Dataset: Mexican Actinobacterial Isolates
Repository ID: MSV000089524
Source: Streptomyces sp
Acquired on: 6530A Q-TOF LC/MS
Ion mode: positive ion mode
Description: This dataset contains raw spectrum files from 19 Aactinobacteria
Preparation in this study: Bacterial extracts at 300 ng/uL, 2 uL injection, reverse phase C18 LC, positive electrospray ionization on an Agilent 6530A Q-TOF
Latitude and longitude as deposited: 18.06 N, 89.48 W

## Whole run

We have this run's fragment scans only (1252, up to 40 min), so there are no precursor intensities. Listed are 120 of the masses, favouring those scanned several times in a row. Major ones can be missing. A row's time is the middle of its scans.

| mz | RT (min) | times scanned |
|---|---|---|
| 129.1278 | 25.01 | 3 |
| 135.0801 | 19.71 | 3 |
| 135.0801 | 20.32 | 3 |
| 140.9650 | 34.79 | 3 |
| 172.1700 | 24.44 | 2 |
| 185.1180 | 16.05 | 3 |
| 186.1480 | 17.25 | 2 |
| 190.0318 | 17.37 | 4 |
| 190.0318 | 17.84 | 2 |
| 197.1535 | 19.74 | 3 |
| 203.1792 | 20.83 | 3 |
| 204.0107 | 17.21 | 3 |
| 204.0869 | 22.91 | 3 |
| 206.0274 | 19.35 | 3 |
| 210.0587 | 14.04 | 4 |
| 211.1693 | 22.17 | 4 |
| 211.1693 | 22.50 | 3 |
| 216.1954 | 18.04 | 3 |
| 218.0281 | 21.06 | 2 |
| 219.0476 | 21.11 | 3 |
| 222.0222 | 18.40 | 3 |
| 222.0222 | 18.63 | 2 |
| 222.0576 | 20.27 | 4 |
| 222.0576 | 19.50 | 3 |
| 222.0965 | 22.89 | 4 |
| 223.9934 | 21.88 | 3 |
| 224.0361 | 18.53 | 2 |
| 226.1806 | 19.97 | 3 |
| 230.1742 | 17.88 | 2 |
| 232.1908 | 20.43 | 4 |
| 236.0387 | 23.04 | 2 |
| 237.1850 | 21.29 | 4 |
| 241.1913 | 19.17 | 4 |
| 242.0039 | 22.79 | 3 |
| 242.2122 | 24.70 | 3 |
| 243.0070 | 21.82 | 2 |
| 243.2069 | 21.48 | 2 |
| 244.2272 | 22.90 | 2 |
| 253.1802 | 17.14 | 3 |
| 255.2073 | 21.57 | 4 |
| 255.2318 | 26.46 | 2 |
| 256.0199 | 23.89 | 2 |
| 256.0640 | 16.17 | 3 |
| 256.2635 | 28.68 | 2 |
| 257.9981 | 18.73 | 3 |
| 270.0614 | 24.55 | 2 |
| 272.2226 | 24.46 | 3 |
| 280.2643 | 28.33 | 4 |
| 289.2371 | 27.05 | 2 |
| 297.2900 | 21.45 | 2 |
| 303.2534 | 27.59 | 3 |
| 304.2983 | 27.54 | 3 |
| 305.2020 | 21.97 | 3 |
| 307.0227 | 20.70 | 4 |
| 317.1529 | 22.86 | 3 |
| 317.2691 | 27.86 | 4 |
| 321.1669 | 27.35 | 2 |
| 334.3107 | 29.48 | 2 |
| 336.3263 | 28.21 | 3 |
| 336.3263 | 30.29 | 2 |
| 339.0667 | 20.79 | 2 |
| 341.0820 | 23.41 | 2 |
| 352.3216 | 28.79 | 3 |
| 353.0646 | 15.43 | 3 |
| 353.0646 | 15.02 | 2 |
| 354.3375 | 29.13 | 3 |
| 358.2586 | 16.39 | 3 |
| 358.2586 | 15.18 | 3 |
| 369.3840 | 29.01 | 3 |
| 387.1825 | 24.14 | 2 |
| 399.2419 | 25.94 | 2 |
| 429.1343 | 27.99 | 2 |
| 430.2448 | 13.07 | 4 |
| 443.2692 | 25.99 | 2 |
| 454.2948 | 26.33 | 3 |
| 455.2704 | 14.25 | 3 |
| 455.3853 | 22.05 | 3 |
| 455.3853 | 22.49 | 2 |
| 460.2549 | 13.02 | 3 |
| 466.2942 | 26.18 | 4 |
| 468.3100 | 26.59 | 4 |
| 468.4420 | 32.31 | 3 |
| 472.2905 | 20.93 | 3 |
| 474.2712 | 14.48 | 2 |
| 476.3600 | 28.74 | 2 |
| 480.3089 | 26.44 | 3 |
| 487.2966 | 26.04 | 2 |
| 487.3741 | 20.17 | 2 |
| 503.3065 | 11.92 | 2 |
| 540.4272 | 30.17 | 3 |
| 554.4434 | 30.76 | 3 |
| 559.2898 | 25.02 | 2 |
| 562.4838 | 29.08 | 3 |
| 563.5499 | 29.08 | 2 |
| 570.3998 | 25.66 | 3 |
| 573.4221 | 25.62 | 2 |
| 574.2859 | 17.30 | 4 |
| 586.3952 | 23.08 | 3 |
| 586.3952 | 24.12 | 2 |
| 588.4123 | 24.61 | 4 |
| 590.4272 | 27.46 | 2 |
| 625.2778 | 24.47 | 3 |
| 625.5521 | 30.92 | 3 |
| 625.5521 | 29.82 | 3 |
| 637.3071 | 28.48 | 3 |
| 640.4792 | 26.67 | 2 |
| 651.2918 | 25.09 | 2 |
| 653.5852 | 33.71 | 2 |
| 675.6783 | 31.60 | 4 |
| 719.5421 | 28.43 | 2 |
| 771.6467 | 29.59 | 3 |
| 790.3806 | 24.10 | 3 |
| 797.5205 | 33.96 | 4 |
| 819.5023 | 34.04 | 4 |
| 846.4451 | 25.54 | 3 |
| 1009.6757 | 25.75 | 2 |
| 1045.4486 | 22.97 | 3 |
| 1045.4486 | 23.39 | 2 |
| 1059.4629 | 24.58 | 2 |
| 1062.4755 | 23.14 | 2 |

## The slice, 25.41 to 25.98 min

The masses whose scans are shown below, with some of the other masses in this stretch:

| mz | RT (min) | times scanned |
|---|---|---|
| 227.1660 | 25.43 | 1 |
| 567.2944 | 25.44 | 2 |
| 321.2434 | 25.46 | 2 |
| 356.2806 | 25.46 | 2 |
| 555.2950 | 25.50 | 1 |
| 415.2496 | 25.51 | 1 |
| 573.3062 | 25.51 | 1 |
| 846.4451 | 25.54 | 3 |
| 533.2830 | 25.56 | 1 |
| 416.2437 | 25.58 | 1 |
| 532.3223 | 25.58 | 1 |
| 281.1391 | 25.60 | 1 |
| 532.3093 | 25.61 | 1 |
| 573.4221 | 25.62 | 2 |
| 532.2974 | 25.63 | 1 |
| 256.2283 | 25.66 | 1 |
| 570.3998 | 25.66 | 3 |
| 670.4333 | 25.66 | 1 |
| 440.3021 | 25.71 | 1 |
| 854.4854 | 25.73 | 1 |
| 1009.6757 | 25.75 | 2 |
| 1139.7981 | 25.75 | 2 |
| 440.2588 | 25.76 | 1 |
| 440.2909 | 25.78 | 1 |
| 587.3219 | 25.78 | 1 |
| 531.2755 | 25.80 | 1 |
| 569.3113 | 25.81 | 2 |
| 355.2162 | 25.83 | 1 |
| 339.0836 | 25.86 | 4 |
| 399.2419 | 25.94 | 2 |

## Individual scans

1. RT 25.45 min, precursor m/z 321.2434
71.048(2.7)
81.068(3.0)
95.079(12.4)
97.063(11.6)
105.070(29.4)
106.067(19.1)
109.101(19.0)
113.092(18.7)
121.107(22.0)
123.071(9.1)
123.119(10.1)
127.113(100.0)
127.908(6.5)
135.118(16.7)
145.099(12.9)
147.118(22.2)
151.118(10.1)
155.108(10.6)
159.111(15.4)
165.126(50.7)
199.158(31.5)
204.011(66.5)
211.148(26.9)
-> Small ions: 135.118 C10H15+, 127.113 C8H15O+. Formula: undetermined. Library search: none.

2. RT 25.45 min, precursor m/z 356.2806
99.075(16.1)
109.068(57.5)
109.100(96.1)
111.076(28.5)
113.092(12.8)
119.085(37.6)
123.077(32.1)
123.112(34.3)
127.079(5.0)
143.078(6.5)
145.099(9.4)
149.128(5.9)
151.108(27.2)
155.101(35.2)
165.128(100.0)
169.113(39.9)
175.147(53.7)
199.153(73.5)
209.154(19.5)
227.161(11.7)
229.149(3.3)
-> Tentative composition C20H38NO4+. Much of the strong signal is not assigned to this ion.

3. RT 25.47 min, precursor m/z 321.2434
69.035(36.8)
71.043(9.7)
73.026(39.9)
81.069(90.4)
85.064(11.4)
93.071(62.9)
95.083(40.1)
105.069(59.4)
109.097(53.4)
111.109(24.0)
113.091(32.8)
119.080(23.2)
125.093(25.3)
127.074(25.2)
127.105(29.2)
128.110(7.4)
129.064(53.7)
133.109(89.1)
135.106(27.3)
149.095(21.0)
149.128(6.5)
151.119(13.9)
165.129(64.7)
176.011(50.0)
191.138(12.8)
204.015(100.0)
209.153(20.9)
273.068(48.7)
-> Small ions: 119.080 C4H11N2O2+, 93.071 C7H9+, 69.035 C4H5O+. Formula: undetermined. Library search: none.

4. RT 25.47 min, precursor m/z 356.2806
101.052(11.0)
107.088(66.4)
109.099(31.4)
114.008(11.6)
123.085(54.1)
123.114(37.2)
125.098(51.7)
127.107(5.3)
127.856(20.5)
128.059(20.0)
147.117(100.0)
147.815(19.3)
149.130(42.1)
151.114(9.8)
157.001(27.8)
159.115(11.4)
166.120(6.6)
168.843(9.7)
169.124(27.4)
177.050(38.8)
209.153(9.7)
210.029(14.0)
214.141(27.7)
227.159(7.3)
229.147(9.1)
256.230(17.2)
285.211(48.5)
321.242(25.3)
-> Tentative composition C20H38NO4+.

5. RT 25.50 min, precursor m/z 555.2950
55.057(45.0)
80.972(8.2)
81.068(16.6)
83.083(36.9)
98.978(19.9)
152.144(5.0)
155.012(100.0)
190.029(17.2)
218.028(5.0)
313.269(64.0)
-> Composition C25H48O11P+; not identified further. This ion alone may not settle the call.

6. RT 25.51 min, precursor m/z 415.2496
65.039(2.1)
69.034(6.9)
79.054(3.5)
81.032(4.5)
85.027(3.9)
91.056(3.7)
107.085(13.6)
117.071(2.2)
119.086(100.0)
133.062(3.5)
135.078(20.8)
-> Tentative formulas, best first: C26H31N4O+ 0.39. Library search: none.

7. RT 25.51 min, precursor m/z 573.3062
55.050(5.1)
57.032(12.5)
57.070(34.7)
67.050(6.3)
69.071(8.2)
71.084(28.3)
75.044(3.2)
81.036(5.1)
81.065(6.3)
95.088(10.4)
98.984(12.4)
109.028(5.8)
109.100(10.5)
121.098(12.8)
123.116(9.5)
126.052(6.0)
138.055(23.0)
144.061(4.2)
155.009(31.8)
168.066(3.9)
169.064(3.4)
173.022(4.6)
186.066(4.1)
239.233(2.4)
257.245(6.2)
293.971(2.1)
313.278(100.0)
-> Composition C25H50O12P+; not identified further. Much of the strong signal is not assigned to this ion.

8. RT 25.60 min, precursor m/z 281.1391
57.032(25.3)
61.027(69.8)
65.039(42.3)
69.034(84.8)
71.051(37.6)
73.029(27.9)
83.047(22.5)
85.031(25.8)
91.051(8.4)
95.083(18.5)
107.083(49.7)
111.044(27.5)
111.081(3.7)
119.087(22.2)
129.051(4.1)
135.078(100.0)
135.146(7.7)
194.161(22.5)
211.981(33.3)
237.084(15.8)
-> Tentative composition C15H21O5+. A better scan would help confirm this. Much of the strong signal is not assigned to this ion.

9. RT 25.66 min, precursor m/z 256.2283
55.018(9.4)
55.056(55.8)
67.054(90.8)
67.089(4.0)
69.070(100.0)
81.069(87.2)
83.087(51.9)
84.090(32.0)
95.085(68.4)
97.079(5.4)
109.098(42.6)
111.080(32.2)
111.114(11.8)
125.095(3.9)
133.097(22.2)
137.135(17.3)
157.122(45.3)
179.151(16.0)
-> Composition C15H30NO2+; not identified further.
Peak assignments: m/z 157.122 C9H17O2+ (C6H13N lost) | m/z 111.080 C7H11O+ | m/z 95.085 C7H11+ | m/z 83.087 C6H11+ | m/z 81.069 C6H9+ | m/z 69.070 C5H9+ | m/z 67.054 C5H7+ | m/z 55.018 C3H3O+

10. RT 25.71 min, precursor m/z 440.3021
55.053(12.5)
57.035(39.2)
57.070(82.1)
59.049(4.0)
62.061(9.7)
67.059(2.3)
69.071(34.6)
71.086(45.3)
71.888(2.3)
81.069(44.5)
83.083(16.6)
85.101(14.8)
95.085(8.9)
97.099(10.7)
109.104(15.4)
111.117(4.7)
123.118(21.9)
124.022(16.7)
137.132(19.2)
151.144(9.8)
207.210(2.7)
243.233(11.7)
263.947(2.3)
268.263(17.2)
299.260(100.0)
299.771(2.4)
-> Small ions: 123.118 C9H15+, 97.099 C7H13+, 85.101 C6H13+, 71.086 C5H11+, 69.071 C5H9+, 62.061 C2H8NO+, 57.070 C4H9+, 55.053 C4H7+. Tentative formulas, best first: C24H42NO6+ 0.43. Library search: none.

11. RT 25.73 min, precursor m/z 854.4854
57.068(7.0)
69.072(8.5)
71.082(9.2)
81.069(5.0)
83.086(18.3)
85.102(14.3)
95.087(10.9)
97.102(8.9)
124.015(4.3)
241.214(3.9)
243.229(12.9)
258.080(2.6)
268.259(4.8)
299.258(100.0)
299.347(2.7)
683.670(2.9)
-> Small ions: 97.102 C7H13+, 95.087 C7H11+, 85.102 C6H13+, 83.086 C6H11+, 57.068 C4H9+. Formula: undetermined. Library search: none.

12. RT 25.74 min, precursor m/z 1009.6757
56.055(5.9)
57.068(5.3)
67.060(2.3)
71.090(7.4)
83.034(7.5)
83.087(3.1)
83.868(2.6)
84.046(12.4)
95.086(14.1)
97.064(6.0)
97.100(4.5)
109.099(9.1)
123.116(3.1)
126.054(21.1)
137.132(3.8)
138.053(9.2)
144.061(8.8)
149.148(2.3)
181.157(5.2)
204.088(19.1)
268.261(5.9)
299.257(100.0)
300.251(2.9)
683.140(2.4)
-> Small ions: 84.046 C4H6NO+, 57.068 C4H9+. Formula: undetermined. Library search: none.

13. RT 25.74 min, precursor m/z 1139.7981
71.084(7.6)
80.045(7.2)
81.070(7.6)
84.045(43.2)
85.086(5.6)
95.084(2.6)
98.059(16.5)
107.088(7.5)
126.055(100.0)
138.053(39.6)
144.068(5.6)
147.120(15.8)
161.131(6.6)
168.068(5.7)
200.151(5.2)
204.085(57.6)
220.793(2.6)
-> Small ions: 81.070 C6H9+, 71.084 C5H11+. Formula: undetermined. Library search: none.

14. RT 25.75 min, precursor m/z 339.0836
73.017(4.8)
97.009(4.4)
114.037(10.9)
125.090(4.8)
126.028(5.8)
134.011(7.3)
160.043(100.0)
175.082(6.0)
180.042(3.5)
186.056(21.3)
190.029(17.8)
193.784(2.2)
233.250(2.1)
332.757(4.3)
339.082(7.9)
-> Likely formula C15H18N2O3S2 ([M+H]+, ion C15H19N2O3S2+). Class: Carboxylic acids and derivatives. A better scan would help confirm this.
Peak assignments: m/z 339.082 precursor | m/z 186.056 C11H8NO2+ | m/z 160.043 C6H10NO2S+ | m/z 114.037 C5H8NS+ | m/z 97.009 C5H5S+

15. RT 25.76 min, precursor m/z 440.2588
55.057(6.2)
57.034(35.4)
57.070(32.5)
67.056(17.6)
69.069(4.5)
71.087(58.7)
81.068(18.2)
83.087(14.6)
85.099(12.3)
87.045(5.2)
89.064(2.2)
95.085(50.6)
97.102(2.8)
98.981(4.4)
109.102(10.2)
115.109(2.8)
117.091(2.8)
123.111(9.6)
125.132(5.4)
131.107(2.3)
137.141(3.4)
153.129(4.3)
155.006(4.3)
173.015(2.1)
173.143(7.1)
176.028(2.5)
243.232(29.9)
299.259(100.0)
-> Small ions: 125.132 C9H17+, 109.102 C8H13+, 87.045 C4H7O2+, 83.087 C6H11+, 71.087 C5H11+, 67.056 C5H7+, 57.070 C4H9+, 57.034 C3H5O+. Tentative formulas, best first: C23H39NO5P+ 0.20. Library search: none.

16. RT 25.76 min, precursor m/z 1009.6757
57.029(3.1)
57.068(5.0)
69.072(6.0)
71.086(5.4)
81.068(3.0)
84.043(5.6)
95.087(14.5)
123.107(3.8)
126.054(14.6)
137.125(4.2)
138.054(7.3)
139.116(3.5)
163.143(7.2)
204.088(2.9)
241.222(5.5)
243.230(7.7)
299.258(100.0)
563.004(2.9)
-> Small ions: 95.087 C7H11+, 71.086 C5H11+, 69.072 C5H9+. Formula: undetermined. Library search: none.

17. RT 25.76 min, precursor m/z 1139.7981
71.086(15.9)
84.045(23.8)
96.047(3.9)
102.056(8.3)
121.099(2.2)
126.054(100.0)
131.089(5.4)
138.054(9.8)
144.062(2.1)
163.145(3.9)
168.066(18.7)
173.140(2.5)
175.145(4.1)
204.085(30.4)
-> Small ions: 102.056 C4H8NO2+, 84.045 C4H6NO+, 71.086 C5H11+. Commonly read as 84.045 (glutamate or glutamine fragment), though other structures fit. Formula: undetermined. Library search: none.

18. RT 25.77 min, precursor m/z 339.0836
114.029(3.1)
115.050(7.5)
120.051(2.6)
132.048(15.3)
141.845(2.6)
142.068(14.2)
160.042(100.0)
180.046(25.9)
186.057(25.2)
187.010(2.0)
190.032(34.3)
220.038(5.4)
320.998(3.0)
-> Likely formula C15H18N2O3S2 ([M+H]+, ion C15H19N2O3S2+). Class: Carboxylic acids and derivatives.
Peak assignments: m/z 190.032 C10H8NOS+ | m/z 160.042 C6H10NO2S+ | m/z 142.068 C7H12NS+ | m/z 132.048 C5H10NOS+ | m/z 115.050 C4H7N2O2+

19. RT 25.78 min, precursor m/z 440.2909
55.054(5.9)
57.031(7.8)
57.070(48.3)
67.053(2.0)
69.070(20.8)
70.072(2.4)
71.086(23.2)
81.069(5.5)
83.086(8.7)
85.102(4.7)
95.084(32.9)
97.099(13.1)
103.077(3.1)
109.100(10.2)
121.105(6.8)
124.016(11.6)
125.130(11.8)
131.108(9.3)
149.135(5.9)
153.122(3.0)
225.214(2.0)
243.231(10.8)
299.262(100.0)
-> Small ions: 83.086 C6H11+, 71.086 C5H11+, 69.070 C5H9+, 57.070 C4H9+, 55.054 C4H7+. Formula: undetermined. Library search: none.

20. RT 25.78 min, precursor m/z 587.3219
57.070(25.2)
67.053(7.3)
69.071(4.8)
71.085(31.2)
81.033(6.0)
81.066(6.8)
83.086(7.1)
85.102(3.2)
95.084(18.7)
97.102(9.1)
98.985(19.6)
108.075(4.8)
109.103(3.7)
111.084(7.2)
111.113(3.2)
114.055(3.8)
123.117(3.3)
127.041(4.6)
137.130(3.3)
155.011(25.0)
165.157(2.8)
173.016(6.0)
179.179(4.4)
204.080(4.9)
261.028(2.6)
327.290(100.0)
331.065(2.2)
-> Probably LPI 17:0, C26H51O12P, as [M+H]+.
Peak assignments: m/z 327.290 C20H39O3+ | m/z 179.179 C13H23+ | m/z 98.985 H4O4P+ | m/z 97.102 C7H13+ | m/z 95.084 C7H11+ | m/z 83.086 C6H11+ | m/z 81.033 C5H5O+ | m/z 71.085 C5H11+ | m/z 69.071 C5H9+ | m/z 67.053 C5H7+ | m/z 57.070 C4H9+

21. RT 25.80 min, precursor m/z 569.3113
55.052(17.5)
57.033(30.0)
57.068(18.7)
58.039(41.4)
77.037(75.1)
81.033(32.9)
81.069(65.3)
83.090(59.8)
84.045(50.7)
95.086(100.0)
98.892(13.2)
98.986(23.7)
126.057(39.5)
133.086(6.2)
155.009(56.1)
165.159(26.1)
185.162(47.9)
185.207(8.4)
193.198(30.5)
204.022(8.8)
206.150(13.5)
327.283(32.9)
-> Composition C26H50O11P+; not identified further. This ion alone may not settle the call.
Peak assignments: m/z 155.009 C3H8O5P+ | m/z 133.086 C6H13O3+ | m/z 95.086 C7H11+ | m/z 81.069 C6H9+ | m/z 81.033 C5H5O+ | m/z 77.037 C6H5+ | m/z 57.068 C4H9+ | m/z 57.033 C3H5O+ | m/z 55.052 C4H7+

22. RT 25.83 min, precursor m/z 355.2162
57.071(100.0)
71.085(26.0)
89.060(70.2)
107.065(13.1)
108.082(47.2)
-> Tentatively 2-(2-dodecoxyethoxy)ethyl hydrogen sulfate, CCCCCCCCCCCCOCCOCCOS(=O)(=O)O or a related isomer (C16H34O6S, [M+H]+). Class: Organic sulfuric acids and derivatives. A better scan would help confirm this.
Peak assignments: m/z 89.060 C4H9O2+ | m/z 71.085 C5H11+ | m/z 57.071 C4H9+

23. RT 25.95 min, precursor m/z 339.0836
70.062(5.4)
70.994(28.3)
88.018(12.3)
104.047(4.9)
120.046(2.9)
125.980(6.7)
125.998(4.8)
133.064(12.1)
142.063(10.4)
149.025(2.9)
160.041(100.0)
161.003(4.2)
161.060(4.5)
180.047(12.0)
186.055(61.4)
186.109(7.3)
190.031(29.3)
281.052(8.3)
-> Likely formula C15H18N2O3S2 ([M+H]+, ion C15H19N2O3S2+). Class: Carboxylic acids and derivatives. A better scan would help confirm this.
Peak assignments: m/z 190.031 C10H8NOS+ | m/z 186.055 C11H8NO2+ | m/z 180.047 C9H10NOS+ | m/z 161.060 C10H9O2+ | m/z 161.003 C4H5N2O3S+ | m/z 160.041 C6H10NO2S+ | m/z 142.063 C10H8N+ | m/z 133.064 C9H9O+ | m/z 70.994 C3H3S+

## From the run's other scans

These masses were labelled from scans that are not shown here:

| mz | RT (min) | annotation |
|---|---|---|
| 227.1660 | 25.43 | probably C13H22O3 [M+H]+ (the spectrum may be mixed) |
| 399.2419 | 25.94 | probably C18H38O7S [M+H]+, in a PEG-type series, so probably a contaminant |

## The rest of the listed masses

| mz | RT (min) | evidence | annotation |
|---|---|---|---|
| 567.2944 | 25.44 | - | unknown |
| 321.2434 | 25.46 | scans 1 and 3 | unknown |
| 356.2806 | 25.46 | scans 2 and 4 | tentatively C20H38NO4+ (the spectrum may be mixed) |
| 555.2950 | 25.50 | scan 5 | probably C25H48O11P+ |
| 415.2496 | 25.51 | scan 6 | unknown |
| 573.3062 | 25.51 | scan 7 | probably C25H50O12P+ (the spectrum may be mixed) |
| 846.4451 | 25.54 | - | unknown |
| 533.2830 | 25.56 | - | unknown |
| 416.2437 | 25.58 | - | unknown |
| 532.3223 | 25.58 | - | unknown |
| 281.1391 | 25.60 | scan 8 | tentatively C15H21O5+ (the spectrum may be mixed) |
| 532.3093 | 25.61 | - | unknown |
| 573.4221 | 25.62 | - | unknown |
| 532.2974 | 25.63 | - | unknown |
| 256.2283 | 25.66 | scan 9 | C15H30NO2+ |
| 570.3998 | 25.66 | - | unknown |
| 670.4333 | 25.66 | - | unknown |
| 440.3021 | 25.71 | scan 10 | unknown |
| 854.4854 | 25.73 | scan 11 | unknown |
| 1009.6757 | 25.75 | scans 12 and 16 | unknown |
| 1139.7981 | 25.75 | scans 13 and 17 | unknown |
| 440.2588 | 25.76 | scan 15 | unknown |
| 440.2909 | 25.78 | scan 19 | unknown |
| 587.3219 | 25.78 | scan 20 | likely LPI 17:0, C26H51O12P [M+H]+ |
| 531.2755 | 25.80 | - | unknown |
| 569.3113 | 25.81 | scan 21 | probably C26H50O11P+ |
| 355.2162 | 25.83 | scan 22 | tentatively 2-(2-dodecoxyethoxy)ethyl hydrogen sulfate or an isomer, C16H34O6S [M+H]+, usually a lab contaminant |
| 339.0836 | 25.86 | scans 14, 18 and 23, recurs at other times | probably C15H18N2O3S2 [M+H]+ (perhaps background, or a peak's tail) |